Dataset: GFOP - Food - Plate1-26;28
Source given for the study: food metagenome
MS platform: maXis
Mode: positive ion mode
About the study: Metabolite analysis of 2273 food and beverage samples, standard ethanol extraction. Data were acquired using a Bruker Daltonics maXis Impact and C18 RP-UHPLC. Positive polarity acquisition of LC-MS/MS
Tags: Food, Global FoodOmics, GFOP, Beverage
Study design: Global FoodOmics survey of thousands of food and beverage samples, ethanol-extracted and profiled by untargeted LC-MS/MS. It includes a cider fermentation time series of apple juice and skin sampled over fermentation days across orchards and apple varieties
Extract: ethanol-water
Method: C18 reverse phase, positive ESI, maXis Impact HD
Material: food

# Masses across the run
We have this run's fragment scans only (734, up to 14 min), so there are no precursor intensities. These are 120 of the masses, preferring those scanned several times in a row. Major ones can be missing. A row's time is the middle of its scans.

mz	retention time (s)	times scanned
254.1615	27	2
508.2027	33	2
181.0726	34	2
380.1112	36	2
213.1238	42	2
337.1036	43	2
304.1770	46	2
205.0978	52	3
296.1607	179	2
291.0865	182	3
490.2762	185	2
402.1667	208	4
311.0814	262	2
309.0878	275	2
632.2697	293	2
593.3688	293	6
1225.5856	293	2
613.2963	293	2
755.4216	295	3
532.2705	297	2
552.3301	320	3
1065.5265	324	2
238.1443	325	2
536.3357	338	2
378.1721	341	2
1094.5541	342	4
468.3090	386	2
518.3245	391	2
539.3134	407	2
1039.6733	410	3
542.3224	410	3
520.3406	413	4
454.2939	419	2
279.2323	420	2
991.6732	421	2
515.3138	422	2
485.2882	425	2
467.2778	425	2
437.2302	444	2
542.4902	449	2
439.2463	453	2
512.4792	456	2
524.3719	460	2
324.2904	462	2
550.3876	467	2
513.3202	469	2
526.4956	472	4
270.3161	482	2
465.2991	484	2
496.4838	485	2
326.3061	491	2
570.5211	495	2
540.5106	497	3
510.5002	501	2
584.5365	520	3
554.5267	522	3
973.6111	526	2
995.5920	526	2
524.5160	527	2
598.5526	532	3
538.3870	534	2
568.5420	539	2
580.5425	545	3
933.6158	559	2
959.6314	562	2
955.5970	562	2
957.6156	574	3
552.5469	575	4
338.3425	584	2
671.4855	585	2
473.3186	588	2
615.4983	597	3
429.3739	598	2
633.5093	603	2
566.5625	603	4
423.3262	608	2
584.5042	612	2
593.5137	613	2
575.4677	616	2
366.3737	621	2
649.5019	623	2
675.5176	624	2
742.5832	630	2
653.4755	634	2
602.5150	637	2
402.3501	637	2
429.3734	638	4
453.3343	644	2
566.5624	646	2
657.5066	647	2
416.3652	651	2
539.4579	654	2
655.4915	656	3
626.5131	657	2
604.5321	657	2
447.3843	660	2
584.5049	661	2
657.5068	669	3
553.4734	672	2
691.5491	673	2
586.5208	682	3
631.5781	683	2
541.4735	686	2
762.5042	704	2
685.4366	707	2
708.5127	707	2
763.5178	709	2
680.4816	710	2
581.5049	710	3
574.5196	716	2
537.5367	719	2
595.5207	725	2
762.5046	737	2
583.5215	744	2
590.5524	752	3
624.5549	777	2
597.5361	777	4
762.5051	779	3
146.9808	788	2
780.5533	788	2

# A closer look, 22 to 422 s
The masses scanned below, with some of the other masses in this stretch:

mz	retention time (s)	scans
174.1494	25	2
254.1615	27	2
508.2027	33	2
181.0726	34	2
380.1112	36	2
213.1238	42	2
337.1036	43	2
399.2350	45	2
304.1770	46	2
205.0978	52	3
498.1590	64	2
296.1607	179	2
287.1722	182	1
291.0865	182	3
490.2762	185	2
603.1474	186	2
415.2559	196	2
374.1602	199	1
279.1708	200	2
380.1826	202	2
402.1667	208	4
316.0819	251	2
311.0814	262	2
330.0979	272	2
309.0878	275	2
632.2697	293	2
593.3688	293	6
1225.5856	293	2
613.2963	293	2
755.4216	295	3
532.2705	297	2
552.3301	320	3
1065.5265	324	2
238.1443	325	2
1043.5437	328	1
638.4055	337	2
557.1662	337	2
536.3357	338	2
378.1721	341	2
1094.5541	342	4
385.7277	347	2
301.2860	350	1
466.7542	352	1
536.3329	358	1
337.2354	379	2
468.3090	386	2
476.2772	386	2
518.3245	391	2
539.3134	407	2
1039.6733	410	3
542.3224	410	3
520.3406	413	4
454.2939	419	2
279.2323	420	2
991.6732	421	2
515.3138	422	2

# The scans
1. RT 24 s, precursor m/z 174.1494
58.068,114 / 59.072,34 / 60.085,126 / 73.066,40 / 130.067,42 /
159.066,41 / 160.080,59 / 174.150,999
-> The ion is C9H20NO2+.

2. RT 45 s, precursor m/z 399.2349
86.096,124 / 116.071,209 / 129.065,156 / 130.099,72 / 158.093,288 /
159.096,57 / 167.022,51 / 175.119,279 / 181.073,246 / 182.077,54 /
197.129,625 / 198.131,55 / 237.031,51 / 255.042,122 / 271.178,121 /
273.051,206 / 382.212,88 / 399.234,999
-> C17H31N6O5+; most likely C17H30N6O5 as [M+H]+. No structure assigned. Likely class: Polypeptides.
Annotated peaks: 86.096 C5H12N+; 116.071 C5H10NO2+; 158.093 C6H12N3O2+; 175.119 C6H15N4O2+; 181.073 C7H9N4O2+; 197.129 C10H17N2O2+; 271.178 C12H23N4O3+ loss of C5H8N2O2; 399.234 precursor
Possible structures for C17H30N6O5 [M+H]+ (probability): CC(C)CC(NC(=O)C1CCC(=O)N1)C(=O)NC(CCCN=C(N)N)C(=O)O 15%; Pyroglutamylisoleucylarginine, CCC(C)C(NC(=O)C1CCC(=O)N1)C(=O)NC(CCCN=C(N)N)C(=O)O 7%; none of these 78%

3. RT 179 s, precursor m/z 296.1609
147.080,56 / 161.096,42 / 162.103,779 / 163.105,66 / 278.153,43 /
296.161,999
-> C14H22N3O4+; most likely C14H21N3O4 as [M+H]+. No structure assigned.
Annotated peaks: 162.103 C9H12N3+ loss of C5H10O4; 296.161 precursor
Possible structures for C14H21N3O4 [M+H]+ (probability): Cc1cc2nc(N)n(CC(O)C(O)C(O)CO)c2cc1C (in silico) 19%; none of these 81%

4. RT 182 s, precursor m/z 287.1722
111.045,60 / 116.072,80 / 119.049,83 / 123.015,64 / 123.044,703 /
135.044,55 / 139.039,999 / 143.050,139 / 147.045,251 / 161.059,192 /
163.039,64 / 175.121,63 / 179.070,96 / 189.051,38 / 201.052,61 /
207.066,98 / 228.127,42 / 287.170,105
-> C12H23N4O4+; most likely C12H22N4O4 as [M+H]+. No structure assigned. Likely class: Carboxylic acids and derivatives. This scan alone may not settle the call.
Annotated peaks: 111.045 C6H7O2+ loss of C6H16N4O2; 116.072 C5H10NO2+ loss of C7H13N3O2; 119.049 C8H7O+; 123.044 C7H7O2+ loss of C5H16N4O2; 135.044 C8H7O2+; 139.039 C7H7O3+ loss of C5H16N4O; 143.050 C10H7O+; 147.045 C9H7O2+; 287.170 precursor

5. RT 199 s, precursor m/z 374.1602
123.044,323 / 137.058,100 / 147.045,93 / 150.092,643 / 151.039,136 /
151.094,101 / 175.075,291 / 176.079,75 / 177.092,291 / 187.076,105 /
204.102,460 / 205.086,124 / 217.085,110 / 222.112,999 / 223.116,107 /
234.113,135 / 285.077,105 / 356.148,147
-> C20H24NO6+; most likely C20H23NO6 as [M+H]+. No structure assigned. Likely class: Flavonoids.
Annotated peaks: 123.044 C7H7O2+; 147.045 C9H7O2+; 150.092 C9H12NO+; 151.039 C8H7O3+; 175.075 C11H11O2+ loss of C9H13NO4; 177.092 C11H13O2+ loss of C9H11NO4; 187.076 C12H11O2+ loss of C8H13NO4; 205.086 C12H13O3+ loss of C8H11NO3; 234.113 C13H16NO3+ loss of C7H8O3; 285.077 C16H13O5+ loss of C4H11NO
Possible structures for C20H23NO6 [M+H]+ (probability): Oc1ccc(C2Oc3cc(O)c(C4CCCCN4)c(O)c3CC2O)cc1O (in silico) 8%; Oc1ccc(C2Oc3c(c(O)cc(O)c3C3CCCCN3)CC2O)cc1O (in silico) 4%; none of these 88%

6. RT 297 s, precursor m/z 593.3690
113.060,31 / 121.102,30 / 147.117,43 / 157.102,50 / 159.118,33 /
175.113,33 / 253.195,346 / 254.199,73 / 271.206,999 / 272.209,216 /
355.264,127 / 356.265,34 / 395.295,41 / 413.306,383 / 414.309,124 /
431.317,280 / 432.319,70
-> [M+H]+ of C33H52O9; a weak lead is CC1C2C(CC3C4CC=C5CC(O)CCC5(C)C4CCC32C)OC12CCC(C)(COC1OC(CO)C(O)C(O)C1O)O2 or something close to it. Likely class: Steroids and steroid derivatives.
Annotated peaks: 147.117 C11H15+; 157.102 C12H13+; 253.195 C19H25+; 271.206 C19H27O+; 355.264 C24H35O2+; 395.295 C27H39O2+ loss of C6H14O7; 413.306 C27H41O3+ loss of C6H12O6; 431.317 C27H43O4+ loss of C6H10O5

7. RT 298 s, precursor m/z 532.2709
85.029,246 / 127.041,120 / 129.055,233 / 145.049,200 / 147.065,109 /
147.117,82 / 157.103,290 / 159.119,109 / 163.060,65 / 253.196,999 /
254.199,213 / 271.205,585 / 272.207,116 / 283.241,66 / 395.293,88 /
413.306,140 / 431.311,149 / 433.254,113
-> Fragments with one fitting formula: 147.117 C11H15+, 85.029 C4H5O2+.

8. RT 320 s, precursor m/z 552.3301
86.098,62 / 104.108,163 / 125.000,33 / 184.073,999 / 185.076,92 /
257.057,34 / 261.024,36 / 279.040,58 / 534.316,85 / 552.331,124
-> A weak lead: LPC 18:2;O2, C26H50NO9P, [M+H]+. This scan alone may not settle the call.
Annotated peaks: 104.108 C5H14NO+; 552.331 precursor

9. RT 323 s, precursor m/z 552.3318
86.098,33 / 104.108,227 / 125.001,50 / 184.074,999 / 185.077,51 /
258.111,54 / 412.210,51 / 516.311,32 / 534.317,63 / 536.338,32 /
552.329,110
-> A weak lead: LPC 18:2;O2, C26H50NO9P, [M+H]+.
Annotated peaks: 104.108 C5H14NO+; 125.001 C2H6O4P+; 184.074 C5H15NO4P+; 258.111 C8H21NO6P+; 412.210 C17H35NO8P+ loss of C9H16O; 552.329 precursor

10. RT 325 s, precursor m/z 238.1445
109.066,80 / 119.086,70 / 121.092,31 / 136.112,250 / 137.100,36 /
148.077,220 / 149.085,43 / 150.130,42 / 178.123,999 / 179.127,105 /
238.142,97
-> C13H20NO3+; most likely C13H19NO3 as [M+H]+. No structure assigned. This scan alone may not settle the call.
Annotated peaks: 109.066 C7H9O+ loss of C6H11NO2; 119.086 C9H11+ loss of C4H9NO3; 136.112 C9H14N+ loss of C4H6O3; 148.077 C9H10NO+ loss of C4H10O2; 178.123 C11H16NO+ loss of C2H4O2; 238.142 precursor

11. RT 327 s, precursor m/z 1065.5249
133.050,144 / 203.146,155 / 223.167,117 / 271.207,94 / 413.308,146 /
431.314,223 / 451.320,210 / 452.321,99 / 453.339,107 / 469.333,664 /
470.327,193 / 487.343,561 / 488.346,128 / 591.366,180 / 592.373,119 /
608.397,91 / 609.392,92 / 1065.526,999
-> Tentative composition C54H81O21+. This scan alone may not settle the call.
Annotated peaks: 133.050 C5H9O4+; 271.207 C19H27O+; 413.308 C27H41O3+; 453.339 C30H45O3+; 469.333 C30H45O4+; 470.327 C26H46O7+•; 487.343 C30H47O5+; 608.397 C34H56O9+•; 1065.526 precursor
Possible structures for C54H80O21 [M+H]+ (probability): avenacin A-2, CC1(C=O)CC2C(C)(CC1OC(=O)c1ccccc1)C(O)CC1(C)C3(C)CCC4C(C)(CO)C(OC5OCC(OC6OC(CO)C(O)C(O)C6O)C(O)C5OC5OC(CO)C(O)C(O)C5O)CCC4(C)C3CC3OC321 11%; CC1(C=O)CC2(O)C(C)(CCC3(C)C4(C)CCC5C(C)(CO)C(OC6OCC(OC7OC(CO)C(O)C(O)C7O)C(O)C6OC6OC(CO)C(O)C(O)C6O)CCC5(C)C4CC4OC432)CC1OC(=O)c1ccccc1 11%; none of these 78%

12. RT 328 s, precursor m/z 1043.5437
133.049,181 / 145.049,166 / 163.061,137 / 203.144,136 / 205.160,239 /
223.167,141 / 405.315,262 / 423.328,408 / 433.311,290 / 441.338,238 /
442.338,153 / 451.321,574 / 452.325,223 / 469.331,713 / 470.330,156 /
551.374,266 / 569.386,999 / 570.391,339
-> Tentative composition C52H83O21+.

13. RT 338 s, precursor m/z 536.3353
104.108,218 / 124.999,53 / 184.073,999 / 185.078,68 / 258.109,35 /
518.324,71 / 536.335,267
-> A weak lead: LPC 18:2;O, C26H50NO8P, [M+H]+.
Annotated peaks: 104.108 C5H14NO+; 124.999 C2H6O4P+; 184.073 C5H15NO4P+; 518.324 C26H49NO7P+ loss of H2O; 536.335 precursor

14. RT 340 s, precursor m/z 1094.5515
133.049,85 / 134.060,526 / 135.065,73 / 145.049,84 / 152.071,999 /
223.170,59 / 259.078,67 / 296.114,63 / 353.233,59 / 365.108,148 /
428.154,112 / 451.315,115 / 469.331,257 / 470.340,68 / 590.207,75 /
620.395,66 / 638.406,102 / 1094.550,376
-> [M+H]+ of C55H83NO21; a weak lead is avenacin A-1, CNc1ccccc1C(=O)OC1CC2(C)C(O)CC3(C)C4(C)CCC5C(C)(CO)C(OC6OCC(OC7OC(CO)C(O)C(O)C7O)C(O)C6OC6OC(CO)C(O)C(O)C6O)CCC5(C)C4CC4OC43C2CC1(C)C=O or something close to it. Likely class: Prenol lipids.
Annotated peaks: 134.060 C8H8NO+; 152.071 C8H10NO2+; 223.170 C14H23O2+; 296.114 C14H18NO6+; 353.233 C20H33O5+; 365.108 C24H15NO3+•; 469.331 C30H45O4+; 638.406 C38H56NO7+; 1094.550 precursor

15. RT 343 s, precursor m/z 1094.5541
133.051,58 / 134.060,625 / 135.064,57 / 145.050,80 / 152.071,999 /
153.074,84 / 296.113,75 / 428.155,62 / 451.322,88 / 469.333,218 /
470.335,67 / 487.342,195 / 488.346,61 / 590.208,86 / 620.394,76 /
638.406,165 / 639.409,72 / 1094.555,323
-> [M+H]+ of C55H83NO21; a weak lead is avenacin A-1, CNc1ccccc1C(=O)OC1CC2(C)C(O)CC3(C)C4(C)CCC5C(C)(CO)C(OC6OCC(OC7OC(CO)C(O)C(O)C7O)C(O)C6OC6OC(CO)C(O)C(O)C6O)CCC5(C)C4CC4OC43C2CC1(C)C=O or something close to it. Likely class: Prenol lipids.
Annotated peaks: 134.060 C8H8NO+; 145.050 C6H9O4+; 152.071 C8H10NO2+; 296.113 C14H18NO6+; 451.322 C30H43O3+; 469.333 C30H45O4+; 487.342 C30H47O5+; 638.406 C38H56NO7+; 1094.555 precursor

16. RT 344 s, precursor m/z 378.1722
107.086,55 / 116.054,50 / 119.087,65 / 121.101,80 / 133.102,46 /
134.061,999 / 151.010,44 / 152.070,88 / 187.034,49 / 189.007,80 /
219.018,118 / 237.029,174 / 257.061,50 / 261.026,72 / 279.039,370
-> Fragments with one fitting formula: 119.087 C9H11+, 107.086 C8H11+.

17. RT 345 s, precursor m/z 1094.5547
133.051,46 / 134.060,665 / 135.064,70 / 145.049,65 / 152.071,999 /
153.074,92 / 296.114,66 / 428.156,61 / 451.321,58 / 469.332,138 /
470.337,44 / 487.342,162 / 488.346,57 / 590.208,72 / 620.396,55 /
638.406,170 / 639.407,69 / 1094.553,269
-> [M+H]+ of C55H83NO21; a weak lead is avenacin A-1, CNc1ccccc1C(=O)OC1CC2(C)C(O)CC3(C)C4(C)CCC5C(C)(CO)C(OC6OCC(OC7OC(CO)C(O)C(O)C7O)C(O)C6OC6OC(CO)C(O)C(O)C6O)CCC5(C)C4CC4OC43C2CC1(C)C=O or something close to it. Likely class: Prenol lipids.
Annotated peaks: 133.051 C5H9O4+; 134.060 C8H8NO+; 152.071 C8H10NO2+; 296.114 C14H18NO6+; 428.156 C19H26NO10+; 451.321 C30H43O3+; 469.332 C30H45O4+; 487.342 C30H47O5+; 620.396 C38H54NO6+; 638.406 C38H56NO7+; 1094.553 precursor

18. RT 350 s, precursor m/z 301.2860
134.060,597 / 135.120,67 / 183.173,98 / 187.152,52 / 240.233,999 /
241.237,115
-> Likely lauramidopropyl dimethylamine oxide, CCCCCCCCCCCC(=O)NCCC[N+](C)(C)[O-] or a close isomer (C17H36N2O2, [M+H]+). Likely class: Fatty Acyls.
Annotated peaks: 240.233 C15H30NO+ loss of C2H7NO

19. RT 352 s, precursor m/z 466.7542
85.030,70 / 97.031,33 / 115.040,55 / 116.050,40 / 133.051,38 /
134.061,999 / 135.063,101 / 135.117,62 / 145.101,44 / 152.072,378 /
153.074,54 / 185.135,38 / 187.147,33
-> Fragments with one fitting formula: 152.072 C8H10NO2+, 135.117 C10H15+, 115.040 C5H7O3+.

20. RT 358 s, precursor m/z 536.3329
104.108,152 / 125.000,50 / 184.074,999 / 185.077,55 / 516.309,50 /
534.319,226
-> C26H51NO8P+; most likely C26H50NO8P as [M+H]+. No structure assigned. Likely class: Glycerophospholipids.
Annotated peaks: 104.108 C5H14NO+; 125.000 C2H6O4P+; 184.074 C5H15NO4P+

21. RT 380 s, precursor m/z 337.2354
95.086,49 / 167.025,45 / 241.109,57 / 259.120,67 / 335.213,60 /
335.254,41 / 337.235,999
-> Tentative composition C18H34NaO4+. This scan alone may not settle the call.

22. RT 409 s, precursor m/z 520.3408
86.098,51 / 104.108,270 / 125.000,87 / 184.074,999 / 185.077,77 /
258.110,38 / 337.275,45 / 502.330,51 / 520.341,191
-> Level 3: LPC 18:2 | C26H50NO7P | [M+H]+.
Annotated peaks: 86.098 C5H12N+; 104.108 C5H14NO+; 125.000 C2H6O4P+; 184.074 C5H15NO4P+; 337.275 C21H37O3+ loss of C5H14NO4P; 502.330 C26H49NO6P+ loss of H2O; 520.341 precursor

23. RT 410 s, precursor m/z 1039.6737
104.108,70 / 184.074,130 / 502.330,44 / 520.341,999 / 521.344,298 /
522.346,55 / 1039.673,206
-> Comes out with scan 22, and the two masses fit one molecule, C26H50NO7P, as [M+H]+ there and [2M+H]+ here. That would make the ion C52H101N2O14P2+.

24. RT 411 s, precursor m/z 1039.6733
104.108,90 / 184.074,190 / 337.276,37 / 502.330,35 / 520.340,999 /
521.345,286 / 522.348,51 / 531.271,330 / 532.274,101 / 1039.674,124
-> Comes out with scan 22, and together they fit one molecule, C26H50NO7P, as [M+H]+ there and [2M+H]+ here. So this ion is probably C52H101N2O14P2+.

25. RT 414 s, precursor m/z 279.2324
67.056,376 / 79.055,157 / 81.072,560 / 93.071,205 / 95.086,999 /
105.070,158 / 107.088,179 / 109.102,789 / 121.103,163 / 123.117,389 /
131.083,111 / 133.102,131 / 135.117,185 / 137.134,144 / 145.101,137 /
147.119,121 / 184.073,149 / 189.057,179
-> Probably FA 18:3, C18H30O2, as [M+H]+.
Annotated peaks: 79.055 C6H7+; 93.071 C7H9+ loss of C11H22O2; 95.086 C7H11+ loss of C11H20O2; 105.070 C8H9+ loss of C10H22O2; 109.102 C8H13+ loss of C10H18O2; 121.103 C9H13+ loss of C9H18O2; 123.117 C9H15+ loss of C9H16O2; 133.102 C10H13+ loss of C8H18O2; 135.117 C10H15+ loss of C8H16O2; 137.134 C10H17+ loss of C8H14O2

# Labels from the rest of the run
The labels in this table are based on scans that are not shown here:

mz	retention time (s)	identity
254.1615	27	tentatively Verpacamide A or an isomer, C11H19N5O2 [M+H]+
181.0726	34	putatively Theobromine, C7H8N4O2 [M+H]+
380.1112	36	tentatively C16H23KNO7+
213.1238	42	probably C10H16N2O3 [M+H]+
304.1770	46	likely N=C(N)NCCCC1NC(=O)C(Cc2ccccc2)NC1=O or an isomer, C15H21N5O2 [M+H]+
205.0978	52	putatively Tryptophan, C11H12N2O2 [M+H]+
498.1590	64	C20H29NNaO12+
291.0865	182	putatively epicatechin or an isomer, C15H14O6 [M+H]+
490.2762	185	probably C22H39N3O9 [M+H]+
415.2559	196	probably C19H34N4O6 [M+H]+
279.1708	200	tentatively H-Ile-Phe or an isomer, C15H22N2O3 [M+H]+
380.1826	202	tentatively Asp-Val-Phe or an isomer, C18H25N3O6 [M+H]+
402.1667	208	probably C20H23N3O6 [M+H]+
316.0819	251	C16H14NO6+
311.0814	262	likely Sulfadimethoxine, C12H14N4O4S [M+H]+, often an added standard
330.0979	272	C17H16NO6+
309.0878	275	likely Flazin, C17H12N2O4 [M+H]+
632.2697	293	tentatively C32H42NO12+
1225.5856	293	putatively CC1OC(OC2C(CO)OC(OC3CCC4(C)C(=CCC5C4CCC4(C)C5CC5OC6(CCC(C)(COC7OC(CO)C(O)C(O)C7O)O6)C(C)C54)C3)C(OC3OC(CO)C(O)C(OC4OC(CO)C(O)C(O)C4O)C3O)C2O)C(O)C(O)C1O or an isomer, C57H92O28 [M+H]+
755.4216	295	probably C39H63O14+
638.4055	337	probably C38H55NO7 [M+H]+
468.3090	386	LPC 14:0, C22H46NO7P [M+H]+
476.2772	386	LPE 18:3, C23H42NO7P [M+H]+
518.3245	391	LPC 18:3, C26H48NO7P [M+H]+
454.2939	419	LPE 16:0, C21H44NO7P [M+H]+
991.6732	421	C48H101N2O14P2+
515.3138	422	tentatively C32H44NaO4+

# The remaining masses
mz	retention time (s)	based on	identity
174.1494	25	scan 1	probably C9H20NO2+
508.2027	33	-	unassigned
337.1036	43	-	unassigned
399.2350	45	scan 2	probably C17H30N6O5 [M+H]+
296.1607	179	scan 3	probably C14H21N3O4 [M+H]+
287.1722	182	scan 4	probably C12H22N4O4 [M+H]+
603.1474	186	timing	probably [2M+Na]+ of the molecule that gives 291.0865 (putatively epicatechin or an isomer)
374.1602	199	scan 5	probably C20H23NO6 [M+H]+
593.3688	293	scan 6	tentatively CC1C2C(CC3C4CC=C5CC(O)CCC5(C)C4CCC32C)OC12CCC(C)(COC1OC(CO)C(O)C(O)C1O)O2 or an isomer, C33H52O9 [M+H]+
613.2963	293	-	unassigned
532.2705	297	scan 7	unassigned
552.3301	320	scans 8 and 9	tentatively LPC 18:2;O2, C26H50NO9P [M+H]+
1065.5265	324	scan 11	tentatively C54H81O21+
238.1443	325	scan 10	probably C13H19NO3 [M+H]+
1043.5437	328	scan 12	tentatively C52H83O21+
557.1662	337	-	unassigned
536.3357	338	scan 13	tentatively LPC 18:2;O, C26H50NO8P [M+H]+
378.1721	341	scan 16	unassigned
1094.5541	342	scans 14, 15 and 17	tentatively avenacin A-1 or an isomer, C55H83NO21 [M+H]+
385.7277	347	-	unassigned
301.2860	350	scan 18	likely lauramidopropyl dimethylamine oxide or an isomer, C17H36N2O2 [M+H]+, usually a lab contaminant
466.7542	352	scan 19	unassigned
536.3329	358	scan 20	probably C26H50NO8P [M+H]+
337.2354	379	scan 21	tentatively C18H34NaO4+
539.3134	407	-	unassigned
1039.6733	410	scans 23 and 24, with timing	probably [2M+H]+ of the molecule that gives 520.3406 (LPC 18:2)
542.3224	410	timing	probably [M+Na]+ of the molecule that gives 520.3406 (LPC 18:2)
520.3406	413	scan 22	LPC 18:2, C26H50NO7P [M+H]+
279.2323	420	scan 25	likely FA 18:3, C18H30O2 [M+H]+

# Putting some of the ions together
- At 182 s, 2 masses probably come from one molecule, putatively epicatechin or an isomer (C15H14O6): 291.0865 [M+H]+ and 603.1474 [2M+Na]+.
- At 413 s, 3 masses probably come from one molecule, LPC 18:2 (C26H50NO7P): 520.3406 [M+H]+, 542.3224 [M+Na]+ and 1039.6733 [2M+H]+.